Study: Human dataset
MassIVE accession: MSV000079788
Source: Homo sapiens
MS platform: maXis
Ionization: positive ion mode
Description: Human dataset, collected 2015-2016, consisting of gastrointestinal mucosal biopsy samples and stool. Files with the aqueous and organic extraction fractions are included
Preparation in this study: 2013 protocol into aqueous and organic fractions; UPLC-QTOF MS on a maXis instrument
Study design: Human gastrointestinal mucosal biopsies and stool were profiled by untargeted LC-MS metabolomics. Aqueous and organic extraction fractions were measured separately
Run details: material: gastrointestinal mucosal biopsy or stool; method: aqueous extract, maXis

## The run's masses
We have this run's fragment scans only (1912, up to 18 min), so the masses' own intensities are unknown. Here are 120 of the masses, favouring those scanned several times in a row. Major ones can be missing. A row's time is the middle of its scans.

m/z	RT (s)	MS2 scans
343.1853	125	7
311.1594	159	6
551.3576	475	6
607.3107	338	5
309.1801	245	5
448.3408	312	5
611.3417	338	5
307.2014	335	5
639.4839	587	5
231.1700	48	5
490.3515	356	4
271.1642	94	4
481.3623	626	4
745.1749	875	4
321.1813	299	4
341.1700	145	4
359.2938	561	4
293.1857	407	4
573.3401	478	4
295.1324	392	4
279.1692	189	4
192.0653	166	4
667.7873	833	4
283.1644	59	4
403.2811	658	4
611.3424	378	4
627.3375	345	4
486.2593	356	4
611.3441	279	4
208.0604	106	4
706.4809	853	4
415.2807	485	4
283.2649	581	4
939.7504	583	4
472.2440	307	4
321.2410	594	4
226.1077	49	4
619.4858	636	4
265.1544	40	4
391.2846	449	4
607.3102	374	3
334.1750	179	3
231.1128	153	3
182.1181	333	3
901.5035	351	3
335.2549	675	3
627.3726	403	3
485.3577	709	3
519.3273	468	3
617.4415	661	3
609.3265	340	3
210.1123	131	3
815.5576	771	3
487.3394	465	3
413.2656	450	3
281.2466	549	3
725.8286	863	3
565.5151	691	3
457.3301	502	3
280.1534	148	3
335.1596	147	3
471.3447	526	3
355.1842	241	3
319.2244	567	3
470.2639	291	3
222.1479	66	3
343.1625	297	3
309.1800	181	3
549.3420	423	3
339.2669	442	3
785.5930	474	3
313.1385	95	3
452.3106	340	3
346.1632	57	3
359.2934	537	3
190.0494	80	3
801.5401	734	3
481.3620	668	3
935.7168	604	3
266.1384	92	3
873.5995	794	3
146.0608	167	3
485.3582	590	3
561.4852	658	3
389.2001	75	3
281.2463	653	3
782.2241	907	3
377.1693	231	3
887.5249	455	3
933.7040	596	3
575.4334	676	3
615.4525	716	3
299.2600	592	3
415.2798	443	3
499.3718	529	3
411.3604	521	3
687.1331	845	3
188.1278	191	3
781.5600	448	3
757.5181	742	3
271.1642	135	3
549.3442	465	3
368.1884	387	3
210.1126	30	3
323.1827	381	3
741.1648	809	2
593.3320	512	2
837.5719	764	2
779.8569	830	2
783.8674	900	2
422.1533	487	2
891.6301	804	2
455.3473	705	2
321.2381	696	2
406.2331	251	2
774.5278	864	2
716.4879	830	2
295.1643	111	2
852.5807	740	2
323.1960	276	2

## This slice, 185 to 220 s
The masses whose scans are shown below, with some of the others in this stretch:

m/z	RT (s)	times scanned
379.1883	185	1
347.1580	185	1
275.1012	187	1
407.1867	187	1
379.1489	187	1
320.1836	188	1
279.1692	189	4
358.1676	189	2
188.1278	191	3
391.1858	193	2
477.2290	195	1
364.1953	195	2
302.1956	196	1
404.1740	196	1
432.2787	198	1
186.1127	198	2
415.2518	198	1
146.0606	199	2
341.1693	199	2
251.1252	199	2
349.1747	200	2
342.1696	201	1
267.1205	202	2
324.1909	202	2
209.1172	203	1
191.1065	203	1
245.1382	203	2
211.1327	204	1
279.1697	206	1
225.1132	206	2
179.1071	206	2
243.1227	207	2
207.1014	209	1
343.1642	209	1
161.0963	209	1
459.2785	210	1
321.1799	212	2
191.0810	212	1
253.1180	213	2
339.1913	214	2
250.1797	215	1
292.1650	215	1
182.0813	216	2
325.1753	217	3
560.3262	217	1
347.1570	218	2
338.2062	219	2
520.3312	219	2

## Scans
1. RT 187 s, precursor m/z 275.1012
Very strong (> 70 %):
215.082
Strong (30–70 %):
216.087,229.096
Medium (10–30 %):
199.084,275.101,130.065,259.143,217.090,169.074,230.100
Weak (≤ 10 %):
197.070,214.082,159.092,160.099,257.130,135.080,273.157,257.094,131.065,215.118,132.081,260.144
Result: C14H15N2O4+; most likely C14H14N2O4 as [M+H]+. No structure assigned.
Assigned peaks: m/z 130.065 C9H8N+; m/z 132.081 C9H10N+; m/z 135.080 C9H11O+; m/z 159.092 C10H11N2+; m/z 197.070 C12H9N2O+; m/z 215.082 C12H11N2O2+; m/z 229.096 C13H13N2O2+; m/z 257.094 C14H13N2O3+; m/z 275.101 C14H15N2O4+ precursor

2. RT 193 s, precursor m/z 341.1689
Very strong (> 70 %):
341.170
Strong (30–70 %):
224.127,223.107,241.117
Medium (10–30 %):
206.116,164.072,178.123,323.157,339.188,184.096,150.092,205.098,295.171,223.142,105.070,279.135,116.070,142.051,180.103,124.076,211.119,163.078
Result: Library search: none. Formula: undetermined. Fragments with one fitting formula: 124.076 C7H10NO+, 116.070 C5H10NO2+, 105.070 C8H9+.

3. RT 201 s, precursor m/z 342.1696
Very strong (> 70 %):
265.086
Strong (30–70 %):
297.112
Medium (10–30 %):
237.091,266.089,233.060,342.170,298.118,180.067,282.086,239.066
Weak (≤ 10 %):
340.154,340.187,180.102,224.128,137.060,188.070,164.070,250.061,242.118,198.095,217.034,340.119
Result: Composition C20H24NO4+; not identified further. Class: Aporphines.
Assigned peaks: m/z 137.060 C8H9O2+; m/z 164.070 C9H10NO2+; m/z 180.102 C10H14NO2+; m/z 188.070 C11H10NO2+; m/z 224.128 C12H18NO3+; m/z 237.091 C16H13O2+; m/z 242.118 C15H16NO2+; m/z 265.086 C17H13O3+; m/z 297.112 C18H17O4+; m/z 342.170 C20H24NO4+ precursor

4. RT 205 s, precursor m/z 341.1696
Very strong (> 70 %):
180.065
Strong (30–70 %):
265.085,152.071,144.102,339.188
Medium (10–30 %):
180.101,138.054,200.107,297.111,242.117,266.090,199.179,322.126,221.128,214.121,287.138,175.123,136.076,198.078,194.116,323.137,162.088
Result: Ion formula probably C16H25N2O6+.
Assigned peaks: m/z 136.076 C8H10NO+; m/z 138.054 C7H8NO2+; m/z 144.102 C7H14NO2+; m/z 152.071 C8H10NO2+; m/z 175.123 C11H15N2+; m/z 180.065 C9H10NO3+; m/z 200.107 C13H14NO+; m/z 221.128 C12H17N2O2+; m/z 242.117 C15H16NO2+; m/z 287.138 C16H19N2O3+; m/z 323.137 C16H21NO6+•

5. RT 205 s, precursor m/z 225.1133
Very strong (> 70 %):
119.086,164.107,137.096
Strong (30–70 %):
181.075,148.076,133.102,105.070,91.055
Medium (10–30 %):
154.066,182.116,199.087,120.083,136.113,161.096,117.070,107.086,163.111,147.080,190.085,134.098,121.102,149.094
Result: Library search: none. Formula: undetermined. Fragments with one fitting formula: 137.096 C9H13O+, 121.102 C9H13+, 119.086 C9H11+, 117.070 C9H9+, 107.086 C8H11+, 105.070 C8H9+, 91.055 C7H7+.

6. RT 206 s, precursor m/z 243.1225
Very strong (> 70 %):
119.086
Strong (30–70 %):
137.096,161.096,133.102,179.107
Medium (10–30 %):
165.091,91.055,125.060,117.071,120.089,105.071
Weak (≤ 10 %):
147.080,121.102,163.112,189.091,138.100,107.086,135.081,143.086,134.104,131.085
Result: Composition C12H19O5+; not identified further.
Assigned peaks: m/z 91.055 C7H7+; m/z 105.071 C8H9+; m/z 107.086 C8H11+; m/z 117.071 C9H9+; m/z 119.086 C9H11+; m/z 121.102 C9H13+; m/z 125.060 C7H9O2+; m/z 131.085 C10H11+; m/z 133.102 C10H13+; m/z 137.096 C9H13O+; m/z 143.086 C11H11+; m/z 147.080 C10H11O+; m/z 161.096 C11H13O+; m/z 163.112 C11H15O+; m/z 165.091 C10H13O2+; m/z 179.107 C11H15O2+; m/z 189.091 C12H13O2+

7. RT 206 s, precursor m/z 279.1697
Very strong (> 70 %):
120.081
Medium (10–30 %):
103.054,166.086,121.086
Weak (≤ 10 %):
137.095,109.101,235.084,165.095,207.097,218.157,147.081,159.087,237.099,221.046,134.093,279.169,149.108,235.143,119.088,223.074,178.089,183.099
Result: C15H23N2O3+; most likely C15H22N2O3 as [M+H]+. No structure assigned. Class: Carboxylic acids and derivatives.
Assigned peaks: m/z 103.054 C8H7+; m/z 109.101 C8H13+; m/z 120.081 C8H10N+; m/z 137.095 C9H13O+; m/z 147.081 C10H11O+; m/z 149.108 C9H13N2+; m/z 166.086 C9H12NO2+; m/z 279.169 C15H23N2O3+ precursor

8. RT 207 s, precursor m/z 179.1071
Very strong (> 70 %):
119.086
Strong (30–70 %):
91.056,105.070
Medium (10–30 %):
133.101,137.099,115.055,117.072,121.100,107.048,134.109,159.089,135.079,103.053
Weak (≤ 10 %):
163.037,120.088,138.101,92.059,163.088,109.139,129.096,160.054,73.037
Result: C11H15O2+; most likely C11H14O2 as [M+H]+. No structure assigned.
Assigned peaks: m/z 105.070 C8H9+; m/z 107.048 C7H7O+; m/z 119.086 C9H11+; m/z 133.101 C10H13+; m/z 134.109 C10H14+•

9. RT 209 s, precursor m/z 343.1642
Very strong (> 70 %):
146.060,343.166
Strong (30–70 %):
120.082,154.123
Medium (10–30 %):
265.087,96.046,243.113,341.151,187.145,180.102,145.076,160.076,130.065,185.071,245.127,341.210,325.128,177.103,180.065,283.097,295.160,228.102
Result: C19H23N2O4+; most likely C19H22N2O4 as [M+H]+. No structure assigned.
Assigned peaks: m/z 120.082 C8H10N+; m/z 130.065 C9H8N+; m/z 145.076 C9H9N2+; m/z 146.060 C9H8NO+; m/z 154.123 C9H16NO+; m/z 160.076 C10H10NO+; m/z 180.065 C9H10NO3+; m/z 180.102 C10H14NO2+; m/z 185.071 C11H9N2O+; m/z 228.102 C14H14NO2+; m/z 243.113 C14H15N2O2+; m/z 265.087 C17H13O3+; m/z 283.097 C17H15O4+; m/z 343.166 C19H23N2O4+ precursor

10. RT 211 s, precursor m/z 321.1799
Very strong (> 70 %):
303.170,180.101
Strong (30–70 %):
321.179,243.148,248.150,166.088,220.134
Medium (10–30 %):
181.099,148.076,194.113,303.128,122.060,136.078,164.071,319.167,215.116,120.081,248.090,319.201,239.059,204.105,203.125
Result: Ion formula probably C17H25N2O4+.
Assigned peaks: m/z 120.081 C8H10N+; m/z 122.060 C7H8NO+; m/z 148.076 C9H10NO+; m/z 164.071 C9H10NO2+; m/z 180.101 C10H14NO2+; m/z 220.134 C13H18NO2+; m/z 243.148 C15H19N2O+; m/z 303.170 C17H23N2O3+; m/z 321.179 C17H25N2O4+ precursor

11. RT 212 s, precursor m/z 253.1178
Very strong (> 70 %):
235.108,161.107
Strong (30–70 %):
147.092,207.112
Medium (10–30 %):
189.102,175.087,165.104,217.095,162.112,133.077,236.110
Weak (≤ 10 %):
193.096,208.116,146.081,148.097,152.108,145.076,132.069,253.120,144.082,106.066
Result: C12H17N2O4+; most likely C12H16N2O4 as [M+H]+. No structure assigned. Class: Diazines.
Assigned peaks: m/z 106.066 C7H8N+; m/z 133.077 C8H9N2+; m/z 145.076 C9H9N2+; m/z 146.081 C6H12NO3+; m/z 147.092 C9H11N2+; m/z 161.107 C10H13N2+; m/z 175.087 C10H11N2O+; m/z 189.102 C11H13N2O+; m/z 193.096 C10H13N2O2+; m/z 207.112 C11H15N2O2+; m/z 235.108 C12H15N2O3+; m/z 253.120 C12H17N2O4+ precursor
Chance of each structure for C12H16N2O4 [M+H]+: 3-ethyl-2,5-pyrazinedipropanoic acid, CCc1nc(CCC(=O)O)cnc1CCC(=O)O, p=0.43; Cc1nc(CCC(=O)O)c(C)nc1CCC(=O)O, p=0.11; O=C(O)CCCc1cnc(CCCC(=O)O)cn1 (in silico), p=0.03; not listed, p=0.43

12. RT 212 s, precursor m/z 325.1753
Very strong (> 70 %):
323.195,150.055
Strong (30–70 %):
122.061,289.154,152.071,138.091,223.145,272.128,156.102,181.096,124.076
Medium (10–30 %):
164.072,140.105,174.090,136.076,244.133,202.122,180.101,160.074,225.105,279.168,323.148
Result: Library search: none. Formula: undetermined. Neutral losses: 2 H2O to 289.154. Fragments with one fitting formula: 156.102 C8H14NO2+, 136.076 C8H10NO+.

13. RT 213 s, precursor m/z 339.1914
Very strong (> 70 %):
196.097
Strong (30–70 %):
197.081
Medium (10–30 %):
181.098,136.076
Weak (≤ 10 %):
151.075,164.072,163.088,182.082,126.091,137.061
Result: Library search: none. Ranked ion formulas (unconfirmed): C17H27N2O5+ 0.31. Fragments with one fitting formula: 136.076 C8H10NO+.

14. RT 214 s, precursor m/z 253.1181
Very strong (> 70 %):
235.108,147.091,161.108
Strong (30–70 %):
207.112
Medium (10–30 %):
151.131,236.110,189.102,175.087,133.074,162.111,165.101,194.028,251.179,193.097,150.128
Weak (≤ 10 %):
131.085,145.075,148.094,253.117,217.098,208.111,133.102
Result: [M+H]+ of C12H16N2O4; a weak lead is 3-ethyl-2,5-pyrazinedipropanoic acid, CCc1nc(CCC(=O)O)cnc1CCC(=O)O or something close to it. Class: Diazines.
Assigned peaks: m/z 131.085 C10H11+; m/z 133.102 C10H13+; m/z 145.075 C9H9N2+; m/z 147.091 C9H11N2+; m/z 150.128 C10H16N+; m/z 161.108 C10H13N2+; m/z 175.087 C10H11N2O+; m/z 189.102 C11H13N2O+; m/z 193.097 C10H13N2O2+; m/z 207.112 C11H15N2O2+; m/z 217.098 C12H13N2O2+; m/z 235.108 C12H15N2O3+; m/z 253.117 C12H17N2O4+ precursor
Chance of each structure for C12H16N2O4 [M+H]+: 3-ethyl-2,5-pyrazinedipropanoic acid, CCc1nc(CCC(=O)O)cnc1CCC(=O)O, p=0.43; Cc1nc(CCC(=O)O)c(C)nc1CCC(=O)O, p=0.11; O=C(O)CCCc1cnc(CCCC(=O)O)cn1 (in silico), p=0.03; not listed, p=0.43

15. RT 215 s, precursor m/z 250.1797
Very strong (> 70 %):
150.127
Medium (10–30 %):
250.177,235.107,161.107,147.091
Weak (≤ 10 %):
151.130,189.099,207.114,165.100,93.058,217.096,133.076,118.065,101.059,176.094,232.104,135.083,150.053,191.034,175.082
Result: Composition C15H24NO2+; not identified further.
Assigned peaks: m/z 101.059 C5H9O2+; m/z 118.065 C8H8N+; m/z 150.127 C10H16N+
Chance of each structure for C15H23NO2 [M+H]+: N-(4-butylphenyl)-5-hydroxypentanamide, CCCCc1ccc(NC(=O)CCCCO)cc1, p=0.34; not listed, p=0.66

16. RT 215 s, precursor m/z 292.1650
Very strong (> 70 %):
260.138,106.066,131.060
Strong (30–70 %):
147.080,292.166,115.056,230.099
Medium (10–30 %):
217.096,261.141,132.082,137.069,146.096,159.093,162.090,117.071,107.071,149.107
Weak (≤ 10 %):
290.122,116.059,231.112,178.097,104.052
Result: Ion formula probably C15H22N3O3+.

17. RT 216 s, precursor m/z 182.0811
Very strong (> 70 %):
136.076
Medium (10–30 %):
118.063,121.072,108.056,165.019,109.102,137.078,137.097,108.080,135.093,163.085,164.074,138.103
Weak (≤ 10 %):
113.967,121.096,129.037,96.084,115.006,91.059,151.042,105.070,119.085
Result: C9H12NO3+; most likely C9H11NO3 as [M+H]+. No structure assigned.
Assigned peaks: m/z 105.070 C8H9+; m/z 108.056 C7H8O+•; m/z 108.080 C7H10N+; m/z 136.076 C8H10NO+

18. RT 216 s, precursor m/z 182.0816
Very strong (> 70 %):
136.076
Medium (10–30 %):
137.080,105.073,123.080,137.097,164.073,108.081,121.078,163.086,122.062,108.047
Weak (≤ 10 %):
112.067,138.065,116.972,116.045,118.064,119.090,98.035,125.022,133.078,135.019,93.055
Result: Ion formula probably C9H12NO3+.

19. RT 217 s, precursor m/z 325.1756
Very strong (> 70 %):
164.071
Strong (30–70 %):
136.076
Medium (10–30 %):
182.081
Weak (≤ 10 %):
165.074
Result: Ion formula probably C16H25N2O5+. The call may need more than this one scan.
Assigned peaks: m/z 136.076 C8H10NO+; m/z 164.071 C9H10NO2+; m/z 182.081 C9H12NO3+

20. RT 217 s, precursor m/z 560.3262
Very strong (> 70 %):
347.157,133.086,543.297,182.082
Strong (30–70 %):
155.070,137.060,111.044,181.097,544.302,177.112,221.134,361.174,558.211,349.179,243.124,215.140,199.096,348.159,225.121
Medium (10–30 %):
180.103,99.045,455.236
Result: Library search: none. Formula: undetermined. Fragments with one fitting formula: 133.086 C6H13O3+, 111.044 C6H7O2+, 99.045 C5H7O2+.

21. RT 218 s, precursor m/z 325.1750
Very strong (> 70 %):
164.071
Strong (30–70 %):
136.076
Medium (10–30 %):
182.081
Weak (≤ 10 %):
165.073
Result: Ion formula probably C16H25N2O5+. The call may need more than this one scan.
Assigned peaks: m/z 136.076 C8H10NO+; m/z 164.071 C9H10NO2+; m/z 182.081 C9H12NO3+

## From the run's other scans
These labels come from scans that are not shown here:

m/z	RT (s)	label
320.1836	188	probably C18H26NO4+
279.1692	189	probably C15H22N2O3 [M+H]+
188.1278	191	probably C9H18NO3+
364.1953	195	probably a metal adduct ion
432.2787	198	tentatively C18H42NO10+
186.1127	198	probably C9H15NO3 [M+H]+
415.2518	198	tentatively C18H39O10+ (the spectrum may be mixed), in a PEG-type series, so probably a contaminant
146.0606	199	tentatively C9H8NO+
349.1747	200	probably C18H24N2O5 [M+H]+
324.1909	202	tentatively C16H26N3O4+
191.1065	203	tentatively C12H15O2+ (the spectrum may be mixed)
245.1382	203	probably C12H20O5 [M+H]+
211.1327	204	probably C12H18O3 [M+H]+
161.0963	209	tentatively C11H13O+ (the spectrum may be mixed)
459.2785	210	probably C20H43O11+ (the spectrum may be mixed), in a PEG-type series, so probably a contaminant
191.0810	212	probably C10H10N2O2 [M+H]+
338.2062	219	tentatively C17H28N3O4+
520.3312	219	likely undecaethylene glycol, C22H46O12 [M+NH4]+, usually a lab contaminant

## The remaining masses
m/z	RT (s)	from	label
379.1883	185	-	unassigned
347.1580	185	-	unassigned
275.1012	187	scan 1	probably C14H14N2O4 [M+H]+
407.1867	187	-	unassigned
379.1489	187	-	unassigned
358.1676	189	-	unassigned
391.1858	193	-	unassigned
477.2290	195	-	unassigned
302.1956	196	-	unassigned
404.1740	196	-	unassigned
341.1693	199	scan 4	tentatively C16H25N2O6+
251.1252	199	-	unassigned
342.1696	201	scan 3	C20H24NO4+
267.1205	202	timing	probably [M+Na]+ of the molecule that gives 245.1382 (C12H20O5)
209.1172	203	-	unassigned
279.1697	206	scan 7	probably C15H22N2O3 [M+H]+
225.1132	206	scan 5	unassigned
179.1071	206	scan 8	probably C11H14O2 [M+H]+
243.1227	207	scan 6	C12H19O5+
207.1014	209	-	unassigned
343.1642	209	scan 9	probably C19H22N2O4 [M+H]+
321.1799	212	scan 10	tentatively C17H25N2O4+
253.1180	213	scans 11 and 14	tentatively 3-ethyl-2,5-pyrazinedipropanoic acid or an isomer, C12H16N2O4 [M+H]+
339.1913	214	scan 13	unassigned
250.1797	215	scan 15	C15H24NO2+
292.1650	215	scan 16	tentatively C15H22N3O3+
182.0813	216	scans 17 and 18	probably C9H11NO3 [M+H]+
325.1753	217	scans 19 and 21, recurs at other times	tentatively C16H25N2O5+ (perhaps background, or a peak's tail)
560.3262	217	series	probably an ethoxylated polymer, one of a series 44.026 Da apart in neutral mass
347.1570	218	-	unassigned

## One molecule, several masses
- At 203 s, 2 masses probably come from one molecule, C12H20O5: 245.1382 [M+H]+ and 267.1205 [M+Na]+.